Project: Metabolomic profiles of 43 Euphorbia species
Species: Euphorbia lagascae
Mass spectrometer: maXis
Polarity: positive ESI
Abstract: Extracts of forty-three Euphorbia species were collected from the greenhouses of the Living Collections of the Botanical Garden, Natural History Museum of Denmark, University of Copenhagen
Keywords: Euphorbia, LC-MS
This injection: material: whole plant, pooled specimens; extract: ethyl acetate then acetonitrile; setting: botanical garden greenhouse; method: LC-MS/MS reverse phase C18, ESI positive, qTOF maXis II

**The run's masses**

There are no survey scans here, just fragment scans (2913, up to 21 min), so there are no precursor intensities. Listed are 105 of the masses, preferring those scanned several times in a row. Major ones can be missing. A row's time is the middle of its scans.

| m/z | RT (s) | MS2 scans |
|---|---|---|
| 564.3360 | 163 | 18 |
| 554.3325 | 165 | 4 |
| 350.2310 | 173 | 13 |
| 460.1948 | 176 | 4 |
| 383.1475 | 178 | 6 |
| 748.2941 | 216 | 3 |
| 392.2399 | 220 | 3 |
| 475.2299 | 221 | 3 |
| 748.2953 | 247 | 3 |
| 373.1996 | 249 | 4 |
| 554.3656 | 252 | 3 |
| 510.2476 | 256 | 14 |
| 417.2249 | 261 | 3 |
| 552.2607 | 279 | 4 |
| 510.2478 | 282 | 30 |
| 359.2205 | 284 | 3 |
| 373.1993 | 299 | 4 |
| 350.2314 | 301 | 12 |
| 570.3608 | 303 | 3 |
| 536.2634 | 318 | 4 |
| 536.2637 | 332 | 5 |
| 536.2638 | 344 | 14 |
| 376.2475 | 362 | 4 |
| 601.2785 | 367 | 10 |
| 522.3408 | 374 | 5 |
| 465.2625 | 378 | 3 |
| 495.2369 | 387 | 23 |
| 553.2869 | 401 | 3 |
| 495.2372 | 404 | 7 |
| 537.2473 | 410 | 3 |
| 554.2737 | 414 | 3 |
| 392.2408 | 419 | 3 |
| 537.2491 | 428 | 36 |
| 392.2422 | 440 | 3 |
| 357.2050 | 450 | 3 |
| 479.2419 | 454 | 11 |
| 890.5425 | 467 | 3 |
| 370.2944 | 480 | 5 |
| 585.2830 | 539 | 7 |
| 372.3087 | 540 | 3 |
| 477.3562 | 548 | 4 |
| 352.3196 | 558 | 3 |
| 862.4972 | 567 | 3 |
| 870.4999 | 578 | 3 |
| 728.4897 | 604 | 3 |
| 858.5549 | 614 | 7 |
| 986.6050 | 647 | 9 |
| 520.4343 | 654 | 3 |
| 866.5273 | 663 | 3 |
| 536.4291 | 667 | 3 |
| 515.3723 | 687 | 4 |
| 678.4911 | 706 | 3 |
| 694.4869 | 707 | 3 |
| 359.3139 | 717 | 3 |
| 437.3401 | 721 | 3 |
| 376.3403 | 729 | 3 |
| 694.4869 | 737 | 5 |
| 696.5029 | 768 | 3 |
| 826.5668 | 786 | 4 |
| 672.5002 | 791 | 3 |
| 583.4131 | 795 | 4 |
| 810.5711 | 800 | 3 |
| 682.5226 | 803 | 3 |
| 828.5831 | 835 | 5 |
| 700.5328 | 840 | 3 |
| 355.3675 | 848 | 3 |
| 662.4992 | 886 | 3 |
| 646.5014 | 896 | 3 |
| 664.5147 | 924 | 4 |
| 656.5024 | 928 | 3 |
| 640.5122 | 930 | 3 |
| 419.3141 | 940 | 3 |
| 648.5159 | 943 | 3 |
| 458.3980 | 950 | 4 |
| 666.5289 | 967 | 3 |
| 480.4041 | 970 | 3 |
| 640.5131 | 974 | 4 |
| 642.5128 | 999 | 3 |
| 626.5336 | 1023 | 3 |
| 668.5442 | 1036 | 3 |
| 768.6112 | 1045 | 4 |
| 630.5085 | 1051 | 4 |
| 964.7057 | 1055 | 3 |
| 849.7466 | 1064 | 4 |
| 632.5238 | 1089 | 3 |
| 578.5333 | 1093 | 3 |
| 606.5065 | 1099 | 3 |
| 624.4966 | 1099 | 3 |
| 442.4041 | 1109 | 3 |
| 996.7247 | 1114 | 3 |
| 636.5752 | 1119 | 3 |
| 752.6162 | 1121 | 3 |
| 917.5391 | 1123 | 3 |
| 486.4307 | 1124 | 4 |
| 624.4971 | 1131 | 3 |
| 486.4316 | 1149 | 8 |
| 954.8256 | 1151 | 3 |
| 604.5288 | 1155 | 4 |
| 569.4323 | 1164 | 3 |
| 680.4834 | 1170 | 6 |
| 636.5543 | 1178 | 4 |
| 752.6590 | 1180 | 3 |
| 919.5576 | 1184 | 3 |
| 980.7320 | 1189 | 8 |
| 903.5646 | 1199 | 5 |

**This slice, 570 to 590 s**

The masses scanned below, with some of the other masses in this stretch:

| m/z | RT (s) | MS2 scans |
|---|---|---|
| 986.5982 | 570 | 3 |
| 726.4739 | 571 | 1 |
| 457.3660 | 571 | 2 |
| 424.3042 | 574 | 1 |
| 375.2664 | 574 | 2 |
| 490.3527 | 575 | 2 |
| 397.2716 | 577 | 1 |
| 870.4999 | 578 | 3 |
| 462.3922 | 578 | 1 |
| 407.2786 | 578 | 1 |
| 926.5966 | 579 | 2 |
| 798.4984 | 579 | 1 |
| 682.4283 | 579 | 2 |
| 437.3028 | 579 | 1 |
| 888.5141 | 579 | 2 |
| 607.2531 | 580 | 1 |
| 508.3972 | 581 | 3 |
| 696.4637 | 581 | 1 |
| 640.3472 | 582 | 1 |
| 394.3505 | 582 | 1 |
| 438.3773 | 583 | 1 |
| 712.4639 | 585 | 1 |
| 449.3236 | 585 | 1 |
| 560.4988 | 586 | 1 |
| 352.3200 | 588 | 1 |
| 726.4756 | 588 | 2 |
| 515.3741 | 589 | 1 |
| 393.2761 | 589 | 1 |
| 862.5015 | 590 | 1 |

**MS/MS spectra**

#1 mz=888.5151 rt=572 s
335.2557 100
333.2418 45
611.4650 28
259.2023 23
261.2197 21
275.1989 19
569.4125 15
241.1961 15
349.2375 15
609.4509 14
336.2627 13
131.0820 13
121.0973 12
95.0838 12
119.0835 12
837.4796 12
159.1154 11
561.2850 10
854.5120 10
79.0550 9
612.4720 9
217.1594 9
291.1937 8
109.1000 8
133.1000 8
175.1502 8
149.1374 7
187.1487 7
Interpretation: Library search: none. Formula: undetermined. Small ions: 159.1154 C12H15+, 109.1000 C8H13+.

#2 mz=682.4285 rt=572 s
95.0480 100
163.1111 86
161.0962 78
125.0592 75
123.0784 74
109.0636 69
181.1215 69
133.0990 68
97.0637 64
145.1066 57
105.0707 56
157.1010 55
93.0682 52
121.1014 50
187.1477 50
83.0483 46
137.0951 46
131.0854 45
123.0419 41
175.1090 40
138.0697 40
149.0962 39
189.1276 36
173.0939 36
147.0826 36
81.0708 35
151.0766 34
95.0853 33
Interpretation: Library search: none. Formula: undetermined. Small ions: 163.1111 C11H15O+, 145.1066 C5H13N4O+, 137.0951 C9H13O+, 125.0592 C7H9O2+, 95.0853 C7H11+.

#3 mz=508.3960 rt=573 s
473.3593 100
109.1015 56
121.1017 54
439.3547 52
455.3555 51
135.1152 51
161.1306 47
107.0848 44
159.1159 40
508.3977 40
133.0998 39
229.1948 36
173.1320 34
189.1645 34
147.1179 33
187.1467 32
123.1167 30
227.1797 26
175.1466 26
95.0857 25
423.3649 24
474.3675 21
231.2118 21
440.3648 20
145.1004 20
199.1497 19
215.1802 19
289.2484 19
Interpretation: Composition C30H54NO5+; not identified further. A better scan would help confirm this.
Peak formulas, by exact mass: 95.0857 C7H11+ | 107.0848 C8H11+ | 123.1167 C9H15+ | 145.1004 C11H13+ | 159.1159 C12H15+ | 173.1320 C13H17+ | 175.1466 C13H19+ | 187.1467 C14H19+ | 473.3593 C30H49O4+ (H2O + NH3 lost) | 474.3675 C30H50O4+• | 508.3977 C30H54NO5+ (precursor)

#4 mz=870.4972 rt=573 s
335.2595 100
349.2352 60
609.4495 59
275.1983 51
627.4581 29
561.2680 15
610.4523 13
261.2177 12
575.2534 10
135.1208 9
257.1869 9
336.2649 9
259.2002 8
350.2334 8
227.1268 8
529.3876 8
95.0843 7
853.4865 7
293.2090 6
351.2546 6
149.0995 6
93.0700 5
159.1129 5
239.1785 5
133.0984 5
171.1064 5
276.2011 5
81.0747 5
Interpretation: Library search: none. Formula: undetermined. Small ions: 95.0843 C7H11+, 93.0700 C7H9+.

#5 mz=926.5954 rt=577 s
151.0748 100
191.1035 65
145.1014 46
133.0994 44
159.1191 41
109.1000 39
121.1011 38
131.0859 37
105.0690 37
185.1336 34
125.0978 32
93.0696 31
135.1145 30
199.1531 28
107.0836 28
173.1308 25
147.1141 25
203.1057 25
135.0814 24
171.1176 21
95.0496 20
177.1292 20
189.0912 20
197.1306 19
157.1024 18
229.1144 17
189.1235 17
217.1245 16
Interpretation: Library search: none. Formula: undetermined. Small ions: 173.1308 C13H17+, 151.0748 C9H11O2+, 109.1000 C8H13+, 105.0690 C8H9+, 93.0696 C7H9+.

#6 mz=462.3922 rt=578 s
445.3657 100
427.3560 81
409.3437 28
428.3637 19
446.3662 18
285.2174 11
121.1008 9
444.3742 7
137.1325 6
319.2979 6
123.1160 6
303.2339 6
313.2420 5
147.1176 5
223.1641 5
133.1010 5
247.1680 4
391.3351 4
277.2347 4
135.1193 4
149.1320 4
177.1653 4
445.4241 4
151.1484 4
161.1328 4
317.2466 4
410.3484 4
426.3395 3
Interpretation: Composition C29H52NO3+; not identified further.
Peak formulas, by exact mass: 123.1160 C9H15+ | 247.1680 C16H23O2+ | 319.2979 C22H39O+ (C7H13NO2 lost) | 391.3351 C29H43+ | 409.3437 C29H45O+ (2 H2O + NH3 lost) | 427.3560 C29H47O2+ (H2O + NH3 lost) | 428.3637 C29H48O2+• | 445.3657 C29H49O3+ (NH3 lost)

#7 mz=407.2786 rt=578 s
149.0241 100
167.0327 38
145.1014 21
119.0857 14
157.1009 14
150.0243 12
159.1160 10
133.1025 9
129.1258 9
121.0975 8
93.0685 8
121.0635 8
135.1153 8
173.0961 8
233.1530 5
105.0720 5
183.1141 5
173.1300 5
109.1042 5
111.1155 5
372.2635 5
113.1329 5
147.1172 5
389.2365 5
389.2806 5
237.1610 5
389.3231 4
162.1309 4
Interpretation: Ion C24H39O5+, likely [M+H]+ of C24H38O5; structure open.

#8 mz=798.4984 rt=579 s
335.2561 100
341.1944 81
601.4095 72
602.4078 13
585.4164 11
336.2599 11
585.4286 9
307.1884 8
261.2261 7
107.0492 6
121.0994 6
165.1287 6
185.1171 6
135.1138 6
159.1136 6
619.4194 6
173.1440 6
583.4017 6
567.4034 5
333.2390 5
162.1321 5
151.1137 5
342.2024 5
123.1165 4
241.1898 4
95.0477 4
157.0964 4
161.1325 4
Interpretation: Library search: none. Formula: undetermined. Small ions: 107.0492 C7H7O+.

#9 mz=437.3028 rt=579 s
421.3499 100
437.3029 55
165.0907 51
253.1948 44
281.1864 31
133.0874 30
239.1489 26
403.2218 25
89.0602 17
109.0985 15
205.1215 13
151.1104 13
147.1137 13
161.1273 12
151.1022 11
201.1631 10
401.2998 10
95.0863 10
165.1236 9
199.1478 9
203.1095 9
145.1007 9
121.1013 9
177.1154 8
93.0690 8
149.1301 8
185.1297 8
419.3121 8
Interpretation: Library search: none. Formula: undetermined. Small ions: 145.1007 C11H13+, 93.0690 C7H9+.

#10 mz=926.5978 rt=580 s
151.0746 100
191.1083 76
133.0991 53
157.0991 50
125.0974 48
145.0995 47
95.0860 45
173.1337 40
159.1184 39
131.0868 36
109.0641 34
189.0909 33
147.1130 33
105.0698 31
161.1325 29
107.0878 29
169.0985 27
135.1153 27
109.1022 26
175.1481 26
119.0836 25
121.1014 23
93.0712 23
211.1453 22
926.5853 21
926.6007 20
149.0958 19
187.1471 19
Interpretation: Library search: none. Formula: undetermined. Small ions: 157.0991 C12H13+, 149.0958 C10H13O+, 145.0995 C11H13+, 109.0641 C7H9O+, 105.0698 C8H9+.

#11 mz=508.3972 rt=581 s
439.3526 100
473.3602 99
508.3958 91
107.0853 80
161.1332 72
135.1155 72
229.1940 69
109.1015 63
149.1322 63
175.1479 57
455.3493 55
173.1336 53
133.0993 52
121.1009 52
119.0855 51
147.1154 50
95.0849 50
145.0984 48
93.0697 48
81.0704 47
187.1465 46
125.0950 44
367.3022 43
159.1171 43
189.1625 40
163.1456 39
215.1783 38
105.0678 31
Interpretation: Ion C30H54NO5+, likely [M+NH4]+ of C30H50O5; structure open.
Peak formulas, by exact mass: 93.0697 C7H9+ | 95.0849 C7H11+ | 107.0853 C8H11+ | 119.0855 C9H11+ | 125.0950 C8H13O+ | 187.1465 C14H19+ | 189.1625 C14H21+ | 215.1783 C16H23+ | 229.1940 C17H25+ | 455.3493 C30H47O3+ (2 H2O + NH3 lost) | 473.3602 C30H49O4+ (H2O + NH3 lost) | 508.3958 C30H54NO5+ (precursor)

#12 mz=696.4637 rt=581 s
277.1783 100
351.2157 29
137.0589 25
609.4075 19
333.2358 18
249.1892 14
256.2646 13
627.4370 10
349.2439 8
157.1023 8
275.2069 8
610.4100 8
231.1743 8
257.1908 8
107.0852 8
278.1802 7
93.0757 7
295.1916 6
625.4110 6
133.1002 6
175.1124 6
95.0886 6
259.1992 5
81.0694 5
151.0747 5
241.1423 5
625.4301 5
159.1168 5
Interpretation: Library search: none. Formula: undetermined. Small ions: 107.0852 C8H11+, 81.0694 C6H9+.

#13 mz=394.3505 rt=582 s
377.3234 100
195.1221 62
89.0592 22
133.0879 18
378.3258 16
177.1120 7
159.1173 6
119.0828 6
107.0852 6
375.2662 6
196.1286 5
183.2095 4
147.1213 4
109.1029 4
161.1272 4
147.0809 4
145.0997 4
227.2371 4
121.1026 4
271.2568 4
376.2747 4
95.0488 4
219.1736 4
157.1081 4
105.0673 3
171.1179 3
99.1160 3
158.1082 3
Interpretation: Ion C21H48NO5+, likely [M+NH4]+ of C21H44O5; structure open. Likely class: Organooxygen compounds.
Peak formulas, by exact mass: 107.0852 C8H11+ | 145.0997 C11H13+ | 183.2095 C13H27+ | 195.1221 C8H19O5+ (C13H29N lost) | 377.3234 C21H45O5+ (NH3 lost)
Ranked candidates for C21H44O5 [M+NH4]+: 2-[2-[2-(2-tridecoxyethoxy)ethoxy]ethoxy]ethanol, CCCCCCCCCCCCCOCCOCCOCCOCCO, p=24% | 2-[2-[2-[2-(11-methyldodecoxy)ethoxy]ethoxy]ethoxy]ethanol, CC(C)CCCCCCCCCCOCCOCCOCCOCCO, p=10% | CCCCCCCCCC(C)CCOCCOCCOCCOCCO (in silico), p=3% | something else, p=63%

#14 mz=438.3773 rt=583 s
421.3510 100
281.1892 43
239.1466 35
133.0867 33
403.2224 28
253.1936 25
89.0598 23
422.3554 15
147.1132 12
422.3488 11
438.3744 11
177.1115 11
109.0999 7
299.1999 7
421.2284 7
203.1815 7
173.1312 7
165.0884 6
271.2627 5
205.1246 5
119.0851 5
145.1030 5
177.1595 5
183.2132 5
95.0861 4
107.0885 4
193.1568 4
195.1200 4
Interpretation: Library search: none. Formula: undetermined. Small ions: 173.1312 C13H17+, 109.0999 C8H13+, 89.0598 C4H9O2+. Commonly read as 89.0598 (polyethylene glycol unit), though other structures fit.

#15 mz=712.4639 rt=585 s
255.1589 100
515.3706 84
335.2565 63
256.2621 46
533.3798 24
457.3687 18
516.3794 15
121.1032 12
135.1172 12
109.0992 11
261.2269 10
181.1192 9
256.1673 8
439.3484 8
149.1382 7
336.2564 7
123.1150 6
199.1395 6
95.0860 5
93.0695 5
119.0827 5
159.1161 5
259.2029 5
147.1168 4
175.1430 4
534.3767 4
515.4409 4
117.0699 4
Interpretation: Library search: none. Formula: undetermined. Small ions: 123.1150 C9H15+, 93.0695 C7H9+.

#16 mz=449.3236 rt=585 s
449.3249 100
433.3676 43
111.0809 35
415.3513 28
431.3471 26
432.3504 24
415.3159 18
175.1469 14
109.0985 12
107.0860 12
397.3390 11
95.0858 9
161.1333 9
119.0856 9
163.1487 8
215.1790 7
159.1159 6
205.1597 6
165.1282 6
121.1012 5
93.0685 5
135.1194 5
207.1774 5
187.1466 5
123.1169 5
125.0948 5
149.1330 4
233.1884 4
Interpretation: Tentative composition C27H45O5+. Much of the strong signal is not assigned to this ion.

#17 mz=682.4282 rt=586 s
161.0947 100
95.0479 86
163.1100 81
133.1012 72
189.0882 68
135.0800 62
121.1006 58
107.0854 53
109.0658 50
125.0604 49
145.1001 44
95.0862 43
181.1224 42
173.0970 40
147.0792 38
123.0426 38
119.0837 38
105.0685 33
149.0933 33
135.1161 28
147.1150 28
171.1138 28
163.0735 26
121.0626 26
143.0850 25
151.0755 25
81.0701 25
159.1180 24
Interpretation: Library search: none. Formula: undetermined. Small ions: 145.1001 C11H13+, 143.0850 C11H11+, 135.0800 C9H11O+, 119.0837 C9H11+, 107.0854 C8H11+, 105.0685 C8H9+, 81.0701 C6H9+.

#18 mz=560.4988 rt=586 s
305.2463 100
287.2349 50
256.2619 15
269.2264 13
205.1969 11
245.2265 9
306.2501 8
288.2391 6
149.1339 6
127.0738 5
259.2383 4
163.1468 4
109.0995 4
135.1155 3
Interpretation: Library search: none. Formula candidates: C36H66NO3+, score 0.32.

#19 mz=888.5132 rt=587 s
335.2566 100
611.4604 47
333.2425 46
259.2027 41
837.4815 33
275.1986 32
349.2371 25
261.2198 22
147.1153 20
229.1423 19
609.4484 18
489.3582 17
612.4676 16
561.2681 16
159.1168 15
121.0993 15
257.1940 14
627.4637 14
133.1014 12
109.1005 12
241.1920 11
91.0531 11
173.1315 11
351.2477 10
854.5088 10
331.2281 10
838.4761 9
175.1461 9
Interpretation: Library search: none. Formula: undetermined. Small ions: 173.1315 C13H17+, 109.1005 C8H13+, 91.0531 C7H7+.

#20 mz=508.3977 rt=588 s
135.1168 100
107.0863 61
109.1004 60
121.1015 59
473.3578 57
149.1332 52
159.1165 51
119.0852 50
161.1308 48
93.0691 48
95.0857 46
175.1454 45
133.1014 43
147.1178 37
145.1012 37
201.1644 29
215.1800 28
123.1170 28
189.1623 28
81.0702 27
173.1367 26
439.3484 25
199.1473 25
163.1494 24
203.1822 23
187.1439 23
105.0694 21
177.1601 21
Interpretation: Composition C30H54NO5+; not identified further. A better scan would help confirm this.

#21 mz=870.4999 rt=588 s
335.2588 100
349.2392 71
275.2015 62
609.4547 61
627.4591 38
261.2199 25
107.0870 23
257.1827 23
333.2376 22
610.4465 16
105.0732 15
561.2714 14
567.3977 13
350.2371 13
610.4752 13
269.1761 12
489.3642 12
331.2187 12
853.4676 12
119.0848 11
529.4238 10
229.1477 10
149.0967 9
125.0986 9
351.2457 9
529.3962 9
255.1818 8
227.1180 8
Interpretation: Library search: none. Formula: undetermined. Precursor loses NH3 to 853.4676. Small ions: 119.0848 C9H11+.

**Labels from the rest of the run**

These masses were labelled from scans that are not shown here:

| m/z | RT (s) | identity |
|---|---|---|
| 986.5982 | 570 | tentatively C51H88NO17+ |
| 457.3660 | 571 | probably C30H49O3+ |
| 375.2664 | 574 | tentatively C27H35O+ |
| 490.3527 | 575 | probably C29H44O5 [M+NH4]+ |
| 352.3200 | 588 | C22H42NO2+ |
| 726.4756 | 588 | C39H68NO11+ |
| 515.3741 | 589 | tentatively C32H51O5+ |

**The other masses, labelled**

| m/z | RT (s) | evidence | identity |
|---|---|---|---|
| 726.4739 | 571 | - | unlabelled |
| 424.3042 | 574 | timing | probably [M+NH4]+ of the molecule that gives 407.2786 (C24H38O5) |
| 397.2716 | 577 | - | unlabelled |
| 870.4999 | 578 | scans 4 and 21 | unlabelled |
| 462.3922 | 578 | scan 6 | C29H52NO3+ |
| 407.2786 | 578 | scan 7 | probably C24H38O5 [M+H]+ |
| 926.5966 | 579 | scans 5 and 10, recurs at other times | unlabelled (perhaps background, or a peak's tail) |
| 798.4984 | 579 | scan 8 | unlabelled |
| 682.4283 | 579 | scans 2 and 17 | unlabelled |
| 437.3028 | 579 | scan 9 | unlabelled |
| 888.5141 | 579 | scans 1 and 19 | unlabelled |
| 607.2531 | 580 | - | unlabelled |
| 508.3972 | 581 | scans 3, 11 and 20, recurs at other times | probably C30H50O5 [M+NH4]+ (perhaps background, or a peak's tail) |
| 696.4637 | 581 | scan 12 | unlabelled |
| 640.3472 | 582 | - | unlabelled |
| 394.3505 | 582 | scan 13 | probably C21H44O5 [M+NH4]+ |
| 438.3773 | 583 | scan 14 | unlabelled |
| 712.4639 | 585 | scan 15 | unlabelled |
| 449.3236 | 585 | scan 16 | tentatively C27H45O5+ (the spectrum may be mixed) |
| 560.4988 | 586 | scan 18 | unlabelled |
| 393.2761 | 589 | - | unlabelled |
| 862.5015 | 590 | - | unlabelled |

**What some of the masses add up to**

- At 578 s, 2 masses probably come from one molecule, C24H38O5: 407.2786 [M+H]+ and 424.3042 [M+NH4]+.